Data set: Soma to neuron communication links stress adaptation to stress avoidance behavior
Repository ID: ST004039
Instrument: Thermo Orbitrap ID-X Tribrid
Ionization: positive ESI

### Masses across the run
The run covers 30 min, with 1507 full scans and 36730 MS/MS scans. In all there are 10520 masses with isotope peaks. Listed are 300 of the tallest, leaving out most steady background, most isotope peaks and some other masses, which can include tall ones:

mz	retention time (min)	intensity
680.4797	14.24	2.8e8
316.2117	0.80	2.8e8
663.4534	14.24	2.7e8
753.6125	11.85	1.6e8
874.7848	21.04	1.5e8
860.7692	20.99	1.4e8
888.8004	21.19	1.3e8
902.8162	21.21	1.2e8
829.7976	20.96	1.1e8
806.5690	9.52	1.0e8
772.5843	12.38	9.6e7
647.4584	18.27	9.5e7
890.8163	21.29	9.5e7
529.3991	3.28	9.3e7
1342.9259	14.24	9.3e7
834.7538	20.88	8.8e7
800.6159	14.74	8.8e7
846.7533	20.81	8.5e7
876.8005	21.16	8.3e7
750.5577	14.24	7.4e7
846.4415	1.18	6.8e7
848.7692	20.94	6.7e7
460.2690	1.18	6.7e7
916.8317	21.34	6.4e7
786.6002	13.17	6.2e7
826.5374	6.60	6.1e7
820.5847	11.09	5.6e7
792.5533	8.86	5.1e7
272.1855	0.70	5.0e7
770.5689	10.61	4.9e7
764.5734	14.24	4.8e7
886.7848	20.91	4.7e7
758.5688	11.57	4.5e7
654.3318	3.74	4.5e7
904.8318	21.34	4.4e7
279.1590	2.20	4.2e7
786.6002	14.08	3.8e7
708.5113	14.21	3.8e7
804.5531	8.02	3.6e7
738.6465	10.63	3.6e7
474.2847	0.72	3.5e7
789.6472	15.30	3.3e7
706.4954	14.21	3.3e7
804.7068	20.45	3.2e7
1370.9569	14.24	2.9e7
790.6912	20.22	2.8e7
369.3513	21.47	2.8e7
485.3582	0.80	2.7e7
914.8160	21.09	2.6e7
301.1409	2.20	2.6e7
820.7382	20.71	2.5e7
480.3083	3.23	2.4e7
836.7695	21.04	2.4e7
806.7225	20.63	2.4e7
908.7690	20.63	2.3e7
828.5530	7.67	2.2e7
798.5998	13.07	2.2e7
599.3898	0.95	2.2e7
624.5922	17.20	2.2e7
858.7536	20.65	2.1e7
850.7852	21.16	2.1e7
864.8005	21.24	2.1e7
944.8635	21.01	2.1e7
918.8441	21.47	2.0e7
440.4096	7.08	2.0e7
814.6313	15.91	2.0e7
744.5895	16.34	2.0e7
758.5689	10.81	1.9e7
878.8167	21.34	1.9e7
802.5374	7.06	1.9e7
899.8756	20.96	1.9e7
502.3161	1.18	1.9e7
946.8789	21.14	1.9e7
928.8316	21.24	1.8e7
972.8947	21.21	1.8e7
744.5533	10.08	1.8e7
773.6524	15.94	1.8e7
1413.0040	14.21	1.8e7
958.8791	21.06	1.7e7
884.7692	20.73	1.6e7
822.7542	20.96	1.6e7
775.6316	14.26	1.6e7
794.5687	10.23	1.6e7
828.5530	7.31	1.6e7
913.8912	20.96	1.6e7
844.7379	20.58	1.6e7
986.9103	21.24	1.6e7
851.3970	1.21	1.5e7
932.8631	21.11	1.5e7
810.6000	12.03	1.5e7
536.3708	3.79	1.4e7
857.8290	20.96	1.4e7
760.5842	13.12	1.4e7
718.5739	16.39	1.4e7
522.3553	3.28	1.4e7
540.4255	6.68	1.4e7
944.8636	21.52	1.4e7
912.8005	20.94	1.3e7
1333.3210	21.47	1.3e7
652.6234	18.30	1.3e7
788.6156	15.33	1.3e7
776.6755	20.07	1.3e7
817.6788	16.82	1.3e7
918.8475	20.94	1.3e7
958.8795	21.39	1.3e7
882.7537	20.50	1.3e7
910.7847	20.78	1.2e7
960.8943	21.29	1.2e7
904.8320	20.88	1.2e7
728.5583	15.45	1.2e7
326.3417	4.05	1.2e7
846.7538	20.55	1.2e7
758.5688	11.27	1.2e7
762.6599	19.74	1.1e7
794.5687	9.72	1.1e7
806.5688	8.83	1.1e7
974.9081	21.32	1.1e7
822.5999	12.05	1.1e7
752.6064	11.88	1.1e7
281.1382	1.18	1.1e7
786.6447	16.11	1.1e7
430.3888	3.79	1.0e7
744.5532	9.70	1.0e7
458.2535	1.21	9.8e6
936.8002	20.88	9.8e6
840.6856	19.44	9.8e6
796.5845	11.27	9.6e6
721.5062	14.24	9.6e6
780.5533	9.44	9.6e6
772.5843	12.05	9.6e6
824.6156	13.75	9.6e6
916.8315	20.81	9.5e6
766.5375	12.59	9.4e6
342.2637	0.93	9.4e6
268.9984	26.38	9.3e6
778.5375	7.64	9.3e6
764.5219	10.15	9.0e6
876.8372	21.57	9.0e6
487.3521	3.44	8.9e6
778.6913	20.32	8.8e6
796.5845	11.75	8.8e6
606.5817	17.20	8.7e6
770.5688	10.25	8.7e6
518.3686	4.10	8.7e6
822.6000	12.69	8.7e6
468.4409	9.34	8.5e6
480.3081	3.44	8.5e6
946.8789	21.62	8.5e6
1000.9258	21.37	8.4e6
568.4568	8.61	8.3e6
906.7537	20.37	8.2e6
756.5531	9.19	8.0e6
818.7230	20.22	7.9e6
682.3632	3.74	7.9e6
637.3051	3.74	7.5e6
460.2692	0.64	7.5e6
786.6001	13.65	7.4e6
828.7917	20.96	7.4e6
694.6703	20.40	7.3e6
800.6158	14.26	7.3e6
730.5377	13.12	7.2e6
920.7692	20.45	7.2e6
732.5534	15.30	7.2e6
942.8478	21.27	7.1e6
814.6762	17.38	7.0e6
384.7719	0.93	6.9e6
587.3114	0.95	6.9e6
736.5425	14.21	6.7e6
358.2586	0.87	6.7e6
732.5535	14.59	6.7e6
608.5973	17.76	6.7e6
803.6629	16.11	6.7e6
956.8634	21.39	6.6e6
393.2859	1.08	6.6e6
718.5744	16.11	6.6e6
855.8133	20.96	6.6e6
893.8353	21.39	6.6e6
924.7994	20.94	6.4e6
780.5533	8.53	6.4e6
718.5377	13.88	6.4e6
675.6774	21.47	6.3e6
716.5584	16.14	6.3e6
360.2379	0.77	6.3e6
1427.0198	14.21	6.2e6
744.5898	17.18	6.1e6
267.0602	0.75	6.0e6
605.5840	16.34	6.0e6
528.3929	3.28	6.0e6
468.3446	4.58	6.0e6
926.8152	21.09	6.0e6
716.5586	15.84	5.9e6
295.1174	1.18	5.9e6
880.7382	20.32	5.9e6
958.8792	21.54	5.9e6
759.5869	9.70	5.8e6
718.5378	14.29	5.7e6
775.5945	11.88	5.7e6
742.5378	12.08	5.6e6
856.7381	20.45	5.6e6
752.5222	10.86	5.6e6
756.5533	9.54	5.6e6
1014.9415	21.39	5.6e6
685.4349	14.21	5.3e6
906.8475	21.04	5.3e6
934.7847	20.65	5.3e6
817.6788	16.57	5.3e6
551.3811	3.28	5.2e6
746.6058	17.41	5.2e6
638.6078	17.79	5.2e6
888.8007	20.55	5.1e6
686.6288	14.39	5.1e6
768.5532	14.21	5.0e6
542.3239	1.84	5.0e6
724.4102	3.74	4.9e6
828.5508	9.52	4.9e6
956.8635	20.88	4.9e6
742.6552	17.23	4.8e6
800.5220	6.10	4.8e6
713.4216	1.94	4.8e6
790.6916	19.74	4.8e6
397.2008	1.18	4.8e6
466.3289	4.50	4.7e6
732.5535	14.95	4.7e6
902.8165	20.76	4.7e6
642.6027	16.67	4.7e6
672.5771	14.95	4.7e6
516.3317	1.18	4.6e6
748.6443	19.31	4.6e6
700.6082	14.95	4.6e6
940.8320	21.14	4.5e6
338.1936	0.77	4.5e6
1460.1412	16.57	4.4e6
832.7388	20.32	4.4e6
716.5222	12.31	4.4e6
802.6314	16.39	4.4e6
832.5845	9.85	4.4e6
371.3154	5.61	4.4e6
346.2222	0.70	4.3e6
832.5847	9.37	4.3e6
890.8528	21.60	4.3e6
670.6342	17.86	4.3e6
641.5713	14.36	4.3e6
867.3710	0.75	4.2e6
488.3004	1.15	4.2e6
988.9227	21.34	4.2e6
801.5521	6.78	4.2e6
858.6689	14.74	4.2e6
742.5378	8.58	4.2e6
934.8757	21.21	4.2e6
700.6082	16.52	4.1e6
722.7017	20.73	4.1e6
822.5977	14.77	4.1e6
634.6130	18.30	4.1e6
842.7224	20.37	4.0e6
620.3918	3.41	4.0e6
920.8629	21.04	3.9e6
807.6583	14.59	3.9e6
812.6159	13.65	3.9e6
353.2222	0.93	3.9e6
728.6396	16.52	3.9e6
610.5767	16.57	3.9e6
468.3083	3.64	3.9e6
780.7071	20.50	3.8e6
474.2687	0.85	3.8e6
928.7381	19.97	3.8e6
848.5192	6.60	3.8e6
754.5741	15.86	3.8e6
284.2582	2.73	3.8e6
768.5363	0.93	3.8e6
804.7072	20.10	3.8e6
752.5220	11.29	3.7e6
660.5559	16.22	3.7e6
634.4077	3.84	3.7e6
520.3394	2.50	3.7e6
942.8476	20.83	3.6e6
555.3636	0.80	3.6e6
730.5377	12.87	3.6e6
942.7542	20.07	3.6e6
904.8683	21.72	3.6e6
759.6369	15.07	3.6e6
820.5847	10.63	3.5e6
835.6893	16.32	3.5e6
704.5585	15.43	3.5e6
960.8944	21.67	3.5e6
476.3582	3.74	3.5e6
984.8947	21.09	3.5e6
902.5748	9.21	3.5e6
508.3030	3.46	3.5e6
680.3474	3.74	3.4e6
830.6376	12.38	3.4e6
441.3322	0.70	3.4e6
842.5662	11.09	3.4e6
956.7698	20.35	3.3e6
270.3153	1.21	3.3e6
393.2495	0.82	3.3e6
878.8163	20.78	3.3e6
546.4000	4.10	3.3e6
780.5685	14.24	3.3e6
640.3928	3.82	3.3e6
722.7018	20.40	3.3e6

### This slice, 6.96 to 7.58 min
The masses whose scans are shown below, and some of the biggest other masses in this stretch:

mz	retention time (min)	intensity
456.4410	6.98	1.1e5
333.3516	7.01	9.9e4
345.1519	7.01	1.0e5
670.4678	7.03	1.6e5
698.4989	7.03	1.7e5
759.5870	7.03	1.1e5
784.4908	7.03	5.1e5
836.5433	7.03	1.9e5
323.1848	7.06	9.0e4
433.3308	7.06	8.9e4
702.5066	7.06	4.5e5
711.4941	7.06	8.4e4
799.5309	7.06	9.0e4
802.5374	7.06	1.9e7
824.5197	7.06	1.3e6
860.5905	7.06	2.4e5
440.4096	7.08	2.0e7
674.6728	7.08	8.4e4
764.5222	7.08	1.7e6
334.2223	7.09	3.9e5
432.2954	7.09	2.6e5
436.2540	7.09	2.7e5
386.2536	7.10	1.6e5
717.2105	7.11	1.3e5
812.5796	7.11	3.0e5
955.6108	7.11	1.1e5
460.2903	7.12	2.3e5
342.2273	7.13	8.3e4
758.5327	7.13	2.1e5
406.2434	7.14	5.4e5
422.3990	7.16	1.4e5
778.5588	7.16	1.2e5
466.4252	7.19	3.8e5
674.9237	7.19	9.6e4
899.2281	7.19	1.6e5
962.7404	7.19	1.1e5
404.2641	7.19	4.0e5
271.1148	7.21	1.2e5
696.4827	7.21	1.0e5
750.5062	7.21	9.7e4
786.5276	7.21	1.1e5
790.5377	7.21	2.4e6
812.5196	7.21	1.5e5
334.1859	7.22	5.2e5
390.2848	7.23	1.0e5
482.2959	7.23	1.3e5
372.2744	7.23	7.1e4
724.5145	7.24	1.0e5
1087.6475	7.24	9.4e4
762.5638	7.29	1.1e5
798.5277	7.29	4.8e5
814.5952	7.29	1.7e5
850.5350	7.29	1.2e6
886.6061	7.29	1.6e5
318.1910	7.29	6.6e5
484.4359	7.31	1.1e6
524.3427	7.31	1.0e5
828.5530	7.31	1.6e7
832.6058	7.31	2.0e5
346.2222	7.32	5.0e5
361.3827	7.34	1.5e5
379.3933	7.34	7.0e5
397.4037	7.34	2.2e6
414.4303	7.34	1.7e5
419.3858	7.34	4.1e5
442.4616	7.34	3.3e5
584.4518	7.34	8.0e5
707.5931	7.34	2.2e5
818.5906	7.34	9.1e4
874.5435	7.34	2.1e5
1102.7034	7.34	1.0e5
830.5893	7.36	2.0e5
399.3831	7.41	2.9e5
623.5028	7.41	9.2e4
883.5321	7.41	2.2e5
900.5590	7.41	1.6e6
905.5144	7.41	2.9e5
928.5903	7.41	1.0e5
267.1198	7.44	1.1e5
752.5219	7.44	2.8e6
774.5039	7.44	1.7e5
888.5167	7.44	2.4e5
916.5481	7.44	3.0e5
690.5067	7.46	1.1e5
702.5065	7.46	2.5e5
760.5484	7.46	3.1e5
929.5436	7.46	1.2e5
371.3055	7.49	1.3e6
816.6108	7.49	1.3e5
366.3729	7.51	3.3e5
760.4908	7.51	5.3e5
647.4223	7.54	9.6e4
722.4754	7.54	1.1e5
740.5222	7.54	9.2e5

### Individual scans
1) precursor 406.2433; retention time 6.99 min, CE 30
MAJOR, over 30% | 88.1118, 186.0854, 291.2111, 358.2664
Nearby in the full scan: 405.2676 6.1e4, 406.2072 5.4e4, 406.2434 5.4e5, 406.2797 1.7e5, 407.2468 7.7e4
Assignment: Ion formula probably C19H36NO8+. A better scan would help confirm this. Some main peaks are unassigned, so the spectrum may be mixed.

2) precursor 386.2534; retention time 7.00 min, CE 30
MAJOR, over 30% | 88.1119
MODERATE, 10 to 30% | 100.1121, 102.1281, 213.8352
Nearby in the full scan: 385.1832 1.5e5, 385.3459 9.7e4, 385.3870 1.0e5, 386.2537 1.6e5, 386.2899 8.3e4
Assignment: Ion formula probably C20H36NO6+. A better scan would help confirm this. The spectrum may be mixed.
Annotated peaks:
102.1281 = C6H16N+
100.1121 = C6H14N+
88.1119 = C5H14N+

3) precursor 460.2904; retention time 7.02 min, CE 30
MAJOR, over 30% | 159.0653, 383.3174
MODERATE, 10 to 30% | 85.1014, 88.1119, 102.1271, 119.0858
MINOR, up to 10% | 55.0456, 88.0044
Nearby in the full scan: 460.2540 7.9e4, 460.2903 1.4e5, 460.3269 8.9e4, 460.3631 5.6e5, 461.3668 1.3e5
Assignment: Low-mass fragments fit 159.0653 C7H11O4+, 102.1271 C6H16N+, 88.1119 C5H14N+, 85.1014 C6H13+. The spectrum may be mixed.

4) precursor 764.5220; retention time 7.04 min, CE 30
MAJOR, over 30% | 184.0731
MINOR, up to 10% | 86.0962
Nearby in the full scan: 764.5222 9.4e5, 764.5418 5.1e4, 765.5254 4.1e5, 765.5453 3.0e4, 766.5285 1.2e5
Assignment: Ion formula probably C43H75NO8P+.
Annotated peaks:
184.0731 = C5H15NO4P+

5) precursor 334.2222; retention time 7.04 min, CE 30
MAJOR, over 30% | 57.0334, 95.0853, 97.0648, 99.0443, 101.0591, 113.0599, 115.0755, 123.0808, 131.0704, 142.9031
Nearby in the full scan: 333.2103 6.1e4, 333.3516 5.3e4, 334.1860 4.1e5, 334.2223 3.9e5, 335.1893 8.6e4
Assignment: Likely formula C16H28O6 ([M+NH4]+, ion C16H32NO6+). The spectrum may be mixed.
Annotated peaks:
131.0704 = C6H11O3+
123.0808 = C8H11O+
115.0755 = C6H11O2+
113.0599 = C6H9O2+
101.0591 = C5H9O2+
99.0443 = C5H7O2+
97.0648 = C6H9O+
95.0853 = C7H11+
57.0334 = C3H5O+

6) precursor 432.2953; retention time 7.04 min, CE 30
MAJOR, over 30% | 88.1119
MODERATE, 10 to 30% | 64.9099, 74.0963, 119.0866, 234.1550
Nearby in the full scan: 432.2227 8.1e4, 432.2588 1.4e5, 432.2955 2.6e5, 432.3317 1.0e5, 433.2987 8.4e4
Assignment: Ion formula probably C22H42NO7+. A better scan would help confirm this. The spectrum may be mixed.
Annotated peaks:
88.1119 = C5H14N+
74.0963 = C4H12N+

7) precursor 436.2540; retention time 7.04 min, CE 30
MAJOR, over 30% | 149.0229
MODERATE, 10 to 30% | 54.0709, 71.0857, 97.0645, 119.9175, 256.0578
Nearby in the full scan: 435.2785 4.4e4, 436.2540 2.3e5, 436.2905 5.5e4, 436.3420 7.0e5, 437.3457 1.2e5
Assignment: Low-mass fragments fit 97.0645 C6H9O+, 71.0857 C5H11+. The spectrum may be mixed.

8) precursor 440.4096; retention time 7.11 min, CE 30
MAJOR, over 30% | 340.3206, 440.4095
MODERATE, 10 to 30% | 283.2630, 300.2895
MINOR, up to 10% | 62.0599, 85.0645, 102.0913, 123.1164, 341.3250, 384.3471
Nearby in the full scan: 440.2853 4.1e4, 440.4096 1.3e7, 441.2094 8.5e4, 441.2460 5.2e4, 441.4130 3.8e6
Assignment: Likely formula C27H53NO3 ([M+H]+, ion C27H54NO3+). Class: Fatty Acyls.
Ranked candidates for C27H53NO3 [M+H]+:
CCCCCCCCCCCCCCCC(=O)OCCN1C(C)(C)CC(O)CC1(C)C (in silico) 0.20
none of these 0.80
Annotated peaks:
440.4095 = precursor
340.3206 = C21H42NO2+
300.2895 = C18H38NO2+
283.2630 = C18H35O2+
123.1164 = C9H15+
62.0599 = C2H8NO+

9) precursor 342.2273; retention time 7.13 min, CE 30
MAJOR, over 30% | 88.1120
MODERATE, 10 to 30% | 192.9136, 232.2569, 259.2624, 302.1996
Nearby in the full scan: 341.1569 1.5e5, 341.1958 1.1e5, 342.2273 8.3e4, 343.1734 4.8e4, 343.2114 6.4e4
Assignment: Ion formula probably C18H32NO5+. Another ion of the same compound would help confirm this. The spectrum may be mixed.
Annotated peaks:
88.1120 = C5H14N+

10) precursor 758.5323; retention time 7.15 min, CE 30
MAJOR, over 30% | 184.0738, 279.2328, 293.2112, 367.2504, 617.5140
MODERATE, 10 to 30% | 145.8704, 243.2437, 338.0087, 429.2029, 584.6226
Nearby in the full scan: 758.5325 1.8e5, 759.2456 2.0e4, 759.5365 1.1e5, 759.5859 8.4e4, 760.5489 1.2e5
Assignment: The ion is C41H77NO9P+. Class: Glycerophospholipids.
Annotated peaks:
617.5140 = C39H69O5+
429.2029 = C21H34O7P+
367.2504 = C24H33NO2+•
293.2112 = C18H29O3+
184.0738 = C5H15NO4P+

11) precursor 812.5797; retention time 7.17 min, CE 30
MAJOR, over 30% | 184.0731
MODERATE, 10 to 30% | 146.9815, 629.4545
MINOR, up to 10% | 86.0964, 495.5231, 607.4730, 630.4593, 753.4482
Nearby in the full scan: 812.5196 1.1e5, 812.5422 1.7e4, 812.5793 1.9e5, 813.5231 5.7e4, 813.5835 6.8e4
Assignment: Ion formula probably C45H83NO9P+.
Annotated peaks:
629.4545 = C35H66O7P+
184.0731 = C5H15NO4P+
86.0964 = C5H12N+

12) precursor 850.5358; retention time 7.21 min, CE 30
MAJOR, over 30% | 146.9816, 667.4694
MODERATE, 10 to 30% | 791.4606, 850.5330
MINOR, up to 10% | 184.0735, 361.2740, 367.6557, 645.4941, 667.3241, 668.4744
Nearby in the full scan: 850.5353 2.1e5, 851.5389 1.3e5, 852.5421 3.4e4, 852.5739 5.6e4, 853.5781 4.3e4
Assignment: Likely formula C48H78NO8P ([M+Na]+, ion C48H78NNaO8P+). Class: Glycerophospholipids.
Annotated peaks:
850.5330 = precursor
791.4606 = C45H69NaO8P+ loss of C3H9N
146.9816 = C2H5NaO4P+

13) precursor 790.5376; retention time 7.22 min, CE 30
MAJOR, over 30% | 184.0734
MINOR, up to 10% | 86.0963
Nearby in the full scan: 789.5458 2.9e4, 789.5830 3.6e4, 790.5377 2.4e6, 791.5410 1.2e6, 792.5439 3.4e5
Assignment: Ion formula probably C45H77NO8P+.
Annotated peaks:
184.0734 = C5H15NO4P+

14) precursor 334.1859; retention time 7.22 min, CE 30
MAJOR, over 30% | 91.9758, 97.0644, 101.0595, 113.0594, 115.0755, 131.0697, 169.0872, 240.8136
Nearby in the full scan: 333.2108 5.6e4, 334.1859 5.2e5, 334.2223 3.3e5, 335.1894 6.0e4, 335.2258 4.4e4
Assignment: The ion is C15H28NO7+.
Annotated peaks:
131.0697 = C6H11O3+
115.0755 = C6H11O2+
113.0594 = C6H9O2+
101.0595 = C5H9O2+
97.0644 = C6H9O+

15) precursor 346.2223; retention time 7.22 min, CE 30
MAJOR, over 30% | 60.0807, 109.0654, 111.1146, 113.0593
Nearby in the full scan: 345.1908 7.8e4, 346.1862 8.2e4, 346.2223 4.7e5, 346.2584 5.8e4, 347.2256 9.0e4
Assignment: The ion is C17H32NO6+.
Annotated peaks:
113.0593 = C6H9O2+
109.0654 = C7H9O+
60.0807 = C3H10N+

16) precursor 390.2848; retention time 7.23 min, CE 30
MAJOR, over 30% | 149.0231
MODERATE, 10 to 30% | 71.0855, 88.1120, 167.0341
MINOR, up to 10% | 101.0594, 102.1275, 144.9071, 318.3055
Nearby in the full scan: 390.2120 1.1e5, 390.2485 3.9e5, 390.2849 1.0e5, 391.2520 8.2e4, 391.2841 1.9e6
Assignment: The ion is C20H40NO6+. Another ion of the same compound would help confirm this.
Annotated peaks:
167.0341 = C8H7O4+
149.0231 = C8H5O3+
101.0594 = C5H9O2+
88.1120 = C5H14N+
71.0855 = C5H11+

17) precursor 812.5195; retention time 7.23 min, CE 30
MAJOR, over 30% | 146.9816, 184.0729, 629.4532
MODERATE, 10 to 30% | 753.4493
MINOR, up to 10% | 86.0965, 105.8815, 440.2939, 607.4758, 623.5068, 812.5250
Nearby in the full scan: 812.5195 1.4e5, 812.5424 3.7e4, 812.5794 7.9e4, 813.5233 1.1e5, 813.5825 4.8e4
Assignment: The ion is C45H76NNaO8P+.
Annotated peaks:
812.5250 = precursor
440.2939 = C31H38NO+
146.9816 = C2H5NaO4P+
86.0965 = C5H12N+

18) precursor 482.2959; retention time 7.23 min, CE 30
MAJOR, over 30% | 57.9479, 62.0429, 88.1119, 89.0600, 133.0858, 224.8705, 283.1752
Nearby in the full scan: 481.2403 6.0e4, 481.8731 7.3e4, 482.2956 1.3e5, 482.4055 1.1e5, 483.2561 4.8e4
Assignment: The ion is C22H44NO10+.
Annotated peaks:
283.1752 = C12H27O7+
133.0858 = C6H13O3+
89.0600 = C4H9O2+
88.1119 = C5H14N+

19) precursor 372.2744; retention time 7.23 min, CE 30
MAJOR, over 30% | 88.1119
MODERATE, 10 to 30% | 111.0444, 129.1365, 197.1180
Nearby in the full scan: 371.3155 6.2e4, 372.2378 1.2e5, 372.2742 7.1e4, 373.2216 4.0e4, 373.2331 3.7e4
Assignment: The ion is C20H38NO5+.
Annotated peaks:
111.0444 = C6H7O2+
88.1119 = C5H14N+

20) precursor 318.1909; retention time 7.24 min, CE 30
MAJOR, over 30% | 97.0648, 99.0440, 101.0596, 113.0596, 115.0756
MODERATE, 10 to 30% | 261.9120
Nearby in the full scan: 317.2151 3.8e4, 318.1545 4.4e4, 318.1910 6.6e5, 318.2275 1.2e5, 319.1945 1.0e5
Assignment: Likely formula C15H24O6 ([M+NH4]+, ion C15H28NO6+).
Annotated peaks:
115.0756 = C6H11O2+
113.0596 = C6H9O2+
101.0596 = C5H9O2+
99.0440 = C5H7O2+
97.0648 = C6H9O+

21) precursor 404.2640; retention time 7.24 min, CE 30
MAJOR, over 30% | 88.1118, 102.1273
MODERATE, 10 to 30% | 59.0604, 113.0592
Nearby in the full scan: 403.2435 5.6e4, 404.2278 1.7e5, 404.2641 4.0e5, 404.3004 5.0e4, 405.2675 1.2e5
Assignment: The ion is C20H38NO7+. Another ion of the same compound would help confirm this.
Annotated peaks:
113.0592 = C6H9O2+
102.1273 = C6H16N+
88.1118 = C5H14N+

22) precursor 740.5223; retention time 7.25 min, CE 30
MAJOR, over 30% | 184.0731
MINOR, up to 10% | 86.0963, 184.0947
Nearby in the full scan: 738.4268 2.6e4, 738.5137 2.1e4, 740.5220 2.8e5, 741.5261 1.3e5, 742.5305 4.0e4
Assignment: The ion is C41H75NO8P+.
Annotated peaks:
184.0731 = C5H15NO4P+

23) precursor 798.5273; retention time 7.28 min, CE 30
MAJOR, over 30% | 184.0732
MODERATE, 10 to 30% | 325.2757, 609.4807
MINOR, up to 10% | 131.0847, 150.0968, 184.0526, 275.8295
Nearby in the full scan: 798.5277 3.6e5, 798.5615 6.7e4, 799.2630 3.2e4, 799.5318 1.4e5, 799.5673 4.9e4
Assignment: The ion is C43H77NO10P+. Class: Glycerophospholipids.
Annotated peaks:
325.2757 = C23H35N+•
184.0732 = C5H15NO4P+
131.0847 = C10H11+

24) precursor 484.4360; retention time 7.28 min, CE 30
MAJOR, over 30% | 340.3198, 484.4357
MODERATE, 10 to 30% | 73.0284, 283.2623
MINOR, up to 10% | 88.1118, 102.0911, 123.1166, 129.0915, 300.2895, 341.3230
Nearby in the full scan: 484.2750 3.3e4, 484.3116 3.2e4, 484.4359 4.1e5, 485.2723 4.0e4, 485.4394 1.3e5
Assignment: The ion is C29H58NO4+. Class: Fatty Acyls.
Annotated peaks:
484.4357 = precursor
340.3198 = C21H42NO2+
300.2895 = C18H38NO2+
283.2623 = C18H35O2+
129.0915 = C7H13O2+
123.1166 = C9H15+
102.0911 = C5H12NO+
88.1118 = C5H14N+
73.0284 = C3H5O2+

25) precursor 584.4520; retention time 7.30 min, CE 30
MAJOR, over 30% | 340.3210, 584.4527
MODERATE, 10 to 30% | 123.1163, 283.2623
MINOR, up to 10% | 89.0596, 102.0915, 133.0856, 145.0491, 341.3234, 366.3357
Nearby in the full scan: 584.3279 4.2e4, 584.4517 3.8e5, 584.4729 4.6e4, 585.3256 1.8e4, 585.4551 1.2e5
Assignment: The ion is C33H62NO7+.
Annotated peaks:
584.4527 = precursor
366.3357 = C23H44NO2+
340.3210 = C21H42NO2+
283.2623 = C18H35O2+
145.0491 = C6H9O4+
123.1163 = C9H15+
102.0915 = C5H12NO+

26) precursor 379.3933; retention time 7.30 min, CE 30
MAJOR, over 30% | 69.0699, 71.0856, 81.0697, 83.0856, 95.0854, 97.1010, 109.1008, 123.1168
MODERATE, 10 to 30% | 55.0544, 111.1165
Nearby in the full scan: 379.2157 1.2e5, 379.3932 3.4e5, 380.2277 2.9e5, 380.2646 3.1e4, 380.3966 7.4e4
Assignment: The ion is C26H51O+.
Annotated peaks:
123.1168 = C9H15+
111.1165 = C8H15+
109.1008 = C8H13+
97.1010 = C7H13+
95.0854 = C7H11+
83.0856 = C6H11+
81.0697 = C6H9+
71.0856 = C5H11+
69.0699 = C5H9+
55.0544 = C4H7+

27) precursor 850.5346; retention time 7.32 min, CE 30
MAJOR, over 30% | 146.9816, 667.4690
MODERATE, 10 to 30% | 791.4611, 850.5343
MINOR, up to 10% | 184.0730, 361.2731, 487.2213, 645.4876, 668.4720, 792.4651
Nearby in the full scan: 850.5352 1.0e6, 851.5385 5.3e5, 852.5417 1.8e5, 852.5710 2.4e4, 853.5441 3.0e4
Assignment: Likely formula C48H78NO8P ([M+Na]+, ion C48H78NNaO8P+). Class: Glycerophospholipids.
Annotated peaks:
850.5343 = precursor
791.4611 = C45H69NaO8P+ loss of C3H9N
645.4876 = C43H65O4+
146.9816 = C2H5NaO4P+

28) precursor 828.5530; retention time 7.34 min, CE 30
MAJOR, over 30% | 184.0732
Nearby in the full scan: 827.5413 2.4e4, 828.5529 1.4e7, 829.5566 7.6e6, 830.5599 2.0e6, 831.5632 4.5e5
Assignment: Comes out with scan 12, and the two masses fit one molecule, C48H78NO8P, as [M+Na]+ there and [M+H]+ here. That would make the ion C48H79NO8P+.
Annotated peaks:
184.0732 = C5H15NO4P+

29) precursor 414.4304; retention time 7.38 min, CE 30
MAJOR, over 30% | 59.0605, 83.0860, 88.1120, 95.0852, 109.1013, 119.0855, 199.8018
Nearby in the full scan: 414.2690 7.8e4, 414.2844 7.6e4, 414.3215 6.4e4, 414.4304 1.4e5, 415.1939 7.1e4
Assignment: The ion is C26H56NO2+.
Annotated peaks:
109.1013 = C8H13+
95.0852 = C7H11+
83.0860 = C6H11+

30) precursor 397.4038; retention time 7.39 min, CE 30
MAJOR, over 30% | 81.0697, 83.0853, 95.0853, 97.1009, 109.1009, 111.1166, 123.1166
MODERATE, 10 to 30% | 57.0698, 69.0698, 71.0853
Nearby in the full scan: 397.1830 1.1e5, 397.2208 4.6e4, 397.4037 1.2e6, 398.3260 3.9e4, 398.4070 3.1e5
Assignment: The ion is C26H53O2+. Class: Fatty Acyls.
Annotated peaks:
123.1166 = C9H15+
111.1166 = C8H15+
109.1009 = C8H13+
97.1009 = C7H13+
95.0853 = C7H11+
83.0853 = C6H11+
81.0697 = C6H9+
71.0853 = C5H11+
69.0698 = C5H9+
57.0698 = C4H9+

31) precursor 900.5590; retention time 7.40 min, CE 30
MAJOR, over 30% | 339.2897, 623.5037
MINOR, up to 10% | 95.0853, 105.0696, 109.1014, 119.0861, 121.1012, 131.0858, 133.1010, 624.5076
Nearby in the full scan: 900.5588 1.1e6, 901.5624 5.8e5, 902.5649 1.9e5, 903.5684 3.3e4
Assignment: phosphatidylinositol; PI 38:6; C47H79O13P; [M+NH4]+.
Annotated peaks:
623.5037 = C41H67O4+
339.2897 = C21H39O3+
133.1010 = C10H13+
131.0858 = C10H11+
121.1012 = C9H13+
119.0861 = C9H11+
109.1014 = C8H13+
105.0696 = C8H9+
95.0853 = C7H11+

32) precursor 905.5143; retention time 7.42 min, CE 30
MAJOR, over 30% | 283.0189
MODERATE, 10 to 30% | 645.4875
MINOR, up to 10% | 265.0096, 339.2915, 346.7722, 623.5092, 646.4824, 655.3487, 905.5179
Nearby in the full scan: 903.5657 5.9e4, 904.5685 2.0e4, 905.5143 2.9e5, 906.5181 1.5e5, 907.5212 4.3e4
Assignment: Appears at about the same time as scan 31, and the two masses fit one molecule, C47H79O13P, as [M+NH4]+ there and [M+Na]+ here. [M+Na]+ of PI 38:6, C47H79O13P.
Annotated peaks:
905.5179 = precursor
645.4875 = C43H65O4+
623.5092 = C34H71O9+
283.0189 = C6H13NaO9P+

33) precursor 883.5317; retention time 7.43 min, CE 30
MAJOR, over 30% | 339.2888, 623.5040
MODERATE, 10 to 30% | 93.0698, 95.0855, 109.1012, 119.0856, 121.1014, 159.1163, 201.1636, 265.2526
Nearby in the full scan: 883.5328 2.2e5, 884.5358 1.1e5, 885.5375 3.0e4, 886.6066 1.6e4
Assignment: Appears at about the same time as scan 31, and the two masses fit one molecule, C47H79O13P, as [M+NH4]+ there and [M+H]+ here. So this ion is probably C47H80O13P+.
Annotated peaks:
623.5040 = C41H67O4+
339.2888 = C21H39O3+
265.2526 = C18H33O+
201.1636 = C15H21+
159.1163 = C12H15+
121.1014 = C9H13+
119.0856 = C9H11+
109.1012 = C8H13+
95.0855 = C7H11+
93.0698 = C7H9+

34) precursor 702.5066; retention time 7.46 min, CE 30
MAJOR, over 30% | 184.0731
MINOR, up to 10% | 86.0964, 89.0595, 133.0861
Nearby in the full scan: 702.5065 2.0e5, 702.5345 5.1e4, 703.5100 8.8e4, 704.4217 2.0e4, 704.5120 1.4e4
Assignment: [M+H]+ of PC 30:2, C38H72NO8P (rule-based lipid annotation). Only the total of carbons and double bonds is known.
Annotated peaks:
184.0731 = C5H15NO4P+

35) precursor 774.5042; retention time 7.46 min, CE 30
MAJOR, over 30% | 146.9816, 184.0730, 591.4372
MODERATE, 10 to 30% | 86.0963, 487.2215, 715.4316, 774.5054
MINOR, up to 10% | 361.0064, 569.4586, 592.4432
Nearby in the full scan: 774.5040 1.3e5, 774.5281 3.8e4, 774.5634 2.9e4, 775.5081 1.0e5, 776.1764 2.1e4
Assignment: Likely formula C42H74NO8P ([M+Na]+, ion C42H74NNaO8P+). Class: Glycerophospholipids.
Annotated peaks:
774.5054 = precursor
715.4316 = C39H65NaO8P+ loss of C3H9N
487.2215 = C25H37NaO6P+
146.9816 = C2H5NaO4P+
86.0963 = C5H12N+

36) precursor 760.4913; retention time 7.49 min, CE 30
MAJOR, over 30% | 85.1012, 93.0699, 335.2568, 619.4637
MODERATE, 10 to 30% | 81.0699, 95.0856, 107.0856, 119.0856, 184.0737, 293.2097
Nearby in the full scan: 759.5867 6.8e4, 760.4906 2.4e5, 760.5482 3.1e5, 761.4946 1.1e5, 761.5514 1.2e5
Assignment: The ion is C43H71NO8P+. Class: Glycerophospholipids.
Annotated peaks:
335.2568 = C21H35O3+
293.2097 = C18H29O3+
184.0737 = C5H15NO4P+
119.0856 = C9H11+
107.0856 = C8H11+
95.0856 = C7H11+
93.0699 = C7H9+
85.1012 = C6H13+
81.0699 = C6H9+

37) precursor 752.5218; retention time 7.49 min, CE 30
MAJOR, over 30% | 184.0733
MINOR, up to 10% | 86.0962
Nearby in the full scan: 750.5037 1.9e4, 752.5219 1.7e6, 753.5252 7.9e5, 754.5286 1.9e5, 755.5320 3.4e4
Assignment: Lipid: PC 34:5 (C42H74NO8P, [M+H]+).
Annotated peaks:
184.0733 = C5H15NO4P+

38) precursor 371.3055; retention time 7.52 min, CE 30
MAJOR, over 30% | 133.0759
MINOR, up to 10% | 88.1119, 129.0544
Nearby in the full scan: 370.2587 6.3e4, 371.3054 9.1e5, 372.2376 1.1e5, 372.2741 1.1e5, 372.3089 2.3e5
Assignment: Likely formula C24H38N2O ([M+H]+, ion C24H39N2O+).
Annotated peaks:
133.0759 = C8H9N2+

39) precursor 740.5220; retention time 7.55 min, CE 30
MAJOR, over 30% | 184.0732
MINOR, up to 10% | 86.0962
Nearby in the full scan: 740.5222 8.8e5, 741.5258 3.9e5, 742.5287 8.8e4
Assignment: Ion formula probably C41H75NO8P+.
Annotated peaks:
184.0732 = C5H15NO4P+

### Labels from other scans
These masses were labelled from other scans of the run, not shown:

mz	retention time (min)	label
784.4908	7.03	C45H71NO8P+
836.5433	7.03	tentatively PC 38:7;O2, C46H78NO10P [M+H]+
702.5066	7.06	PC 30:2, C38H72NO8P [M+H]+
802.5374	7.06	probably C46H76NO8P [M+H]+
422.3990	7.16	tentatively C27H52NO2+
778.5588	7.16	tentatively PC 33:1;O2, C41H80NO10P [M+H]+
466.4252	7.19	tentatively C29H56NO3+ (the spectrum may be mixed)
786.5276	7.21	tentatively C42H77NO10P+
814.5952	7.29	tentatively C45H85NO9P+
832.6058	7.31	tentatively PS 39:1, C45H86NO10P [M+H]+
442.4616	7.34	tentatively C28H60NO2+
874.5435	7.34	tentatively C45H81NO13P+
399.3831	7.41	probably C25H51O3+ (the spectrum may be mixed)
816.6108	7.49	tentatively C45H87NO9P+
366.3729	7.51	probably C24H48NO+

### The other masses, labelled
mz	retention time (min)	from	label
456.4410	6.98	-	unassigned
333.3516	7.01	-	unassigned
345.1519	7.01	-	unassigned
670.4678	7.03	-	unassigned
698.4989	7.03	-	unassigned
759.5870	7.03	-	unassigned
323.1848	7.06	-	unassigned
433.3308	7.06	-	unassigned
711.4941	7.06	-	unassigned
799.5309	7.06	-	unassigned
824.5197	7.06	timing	probably [M+Na]+ of the molecule that gives 802.5374 (C46H76NO8P)
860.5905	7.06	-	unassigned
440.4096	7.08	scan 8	probably C27H53NO3 [M+H]+
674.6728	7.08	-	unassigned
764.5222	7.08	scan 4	tentatively C43H75NO8P+
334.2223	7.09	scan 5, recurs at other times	probably C16H28O6 [M+NH4]+ (the spectrum may be mixed) (perhaps background, or a peak's tail)
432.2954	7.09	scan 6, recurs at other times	tentatively C22H42NO7+ (the spectrum may be mixed) (perhaps background, or a peak's tail)
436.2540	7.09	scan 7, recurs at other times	unassigned (perhaps background, or a peak's tail)
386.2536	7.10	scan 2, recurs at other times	tentatively C20H36NO6+ (the spectrum may be mixed) (perhaps background, or a peak's tail)
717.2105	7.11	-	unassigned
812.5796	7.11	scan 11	tentatively C45H83NO9P+
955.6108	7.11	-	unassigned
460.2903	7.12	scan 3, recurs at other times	unassigned (perhaps background, or a peak's tail)
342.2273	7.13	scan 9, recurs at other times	tentatively C18H32NO5+ (the spectrum may be mixed) (perhaps background, or a peak's tail)
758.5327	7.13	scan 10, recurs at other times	C41H77NO9P+ (perhaps background, or a peak's tail)
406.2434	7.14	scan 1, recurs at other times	tentatively C19H36NO8+ (the spectrum may be mixed) (perhaps background, or a peak's tail)
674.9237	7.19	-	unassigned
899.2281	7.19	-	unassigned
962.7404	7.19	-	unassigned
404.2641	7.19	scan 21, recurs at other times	probably C20H38NO7+ (perhaps background, or a peak's tail)
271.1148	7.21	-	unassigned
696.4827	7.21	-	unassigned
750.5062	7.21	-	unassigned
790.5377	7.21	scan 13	tentatively C45H77NO8P+
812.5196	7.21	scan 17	C45H76NNaO8P+
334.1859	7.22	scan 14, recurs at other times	C15H28NO7+ (perhaps background, or a peak's tail)
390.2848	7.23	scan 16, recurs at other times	probably C20H40NO6+ (perhaps background, or a peak's tail)
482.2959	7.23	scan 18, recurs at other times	C22H44NO10+ (perhaps background, or a peak's tail)
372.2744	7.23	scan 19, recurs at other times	C20H38NO5+ (perhaps background, or a peak's tail)
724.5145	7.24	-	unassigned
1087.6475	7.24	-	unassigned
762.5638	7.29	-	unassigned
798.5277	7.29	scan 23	C43H77NO10P+
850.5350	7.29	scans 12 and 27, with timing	probably [M+Na]+ of the molecule that gives 828.5530 (C48H78NO8P)
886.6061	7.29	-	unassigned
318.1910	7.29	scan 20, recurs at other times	probably C15H24O6 [M+NH4]+ (perhaps background, or a peak's tail)
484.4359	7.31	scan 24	C29H58NO4+
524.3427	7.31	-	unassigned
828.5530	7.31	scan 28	probably C48H78NO8P [M+H]+
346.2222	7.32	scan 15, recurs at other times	C17H32NO6+ (perhaps background, or a peak's tail)
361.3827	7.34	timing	probably [M+H-2H2O]+ of the molecule that gives 397.4037 (C26H52O2)
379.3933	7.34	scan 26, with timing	probably [M+H-H2O]+ of the molecule that gives 397.4037 (C26H52O2)
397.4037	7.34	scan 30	C26H53O2+, which with 419.3858, 379.3933 and 361.3827 fits [M+H]+ of C26H52O2
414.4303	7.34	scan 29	C26H56NO2+
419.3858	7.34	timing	probably [M+Na]+ of the molecule that gives 397.4037 (C26H52O2)
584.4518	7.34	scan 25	C33H62NO7+
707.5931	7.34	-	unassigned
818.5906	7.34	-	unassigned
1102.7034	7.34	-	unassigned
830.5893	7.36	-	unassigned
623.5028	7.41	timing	probably an in-source fragment of the molecule that gives 900.5590 (PI 38:6)
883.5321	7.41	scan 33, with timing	probably [M+H]+ of the molecule that gives 900.5590 (PI 38:6)
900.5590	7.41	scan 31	PI 38:6, C47H79O13P [M+NH4]+
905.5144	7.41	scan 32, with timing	probably [M+Na]+ of the molecule that gives 900.5590 (PI 38:6)
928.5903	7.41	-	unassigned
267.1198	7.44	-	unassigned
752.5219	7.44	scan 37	PC 34:5, C42H74NO8P [M+H]+
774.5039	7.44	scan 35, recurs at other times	probably C42H74NO8P [M+Na]+ (perhaps background, or a peak's tail)
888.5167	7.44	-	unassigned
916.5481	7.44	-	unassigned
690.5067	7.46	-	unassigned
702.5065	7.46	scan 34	PC 30:2, C38H72NO8P [M+H]+
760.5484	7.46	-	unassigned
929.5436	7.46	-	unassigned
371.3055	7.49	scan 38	probably C24H38N2O [M+H]+
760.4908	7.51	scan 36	C43H71NO8P+
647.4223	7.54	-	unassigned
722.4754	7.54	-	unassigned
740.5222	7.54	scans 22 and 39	C41H75NO8P+

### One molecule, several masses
- At 7.06 min, 2 masses probably come from one molecule, C46H76NO8P: 802.5374 [M+H]+ and 824.5197 [M+Na]+.
- At 7.31 min, 2 masses probably come from one molecule, C48H78NO8P: 828.5530 [M+H]+ and 850.5350 [M+Na]+.
- At 7.34 min, 4 masses probably come from one molecule, C26H52O2: 397.4037 [M+H]+, 419.3858 [M+Na]+, 379.3933 [M+H-H2O]+ and 361.3827 [M+H-2H2O]+.
- At 7.41 min, 4 masses probably come from one molecule, PI 38:6 (C47H79O13P): 900.5590 [M+NH4]+, 883.5321 [M+H]+, 905.5144 [M+Na]+ and 623.5028 fragment.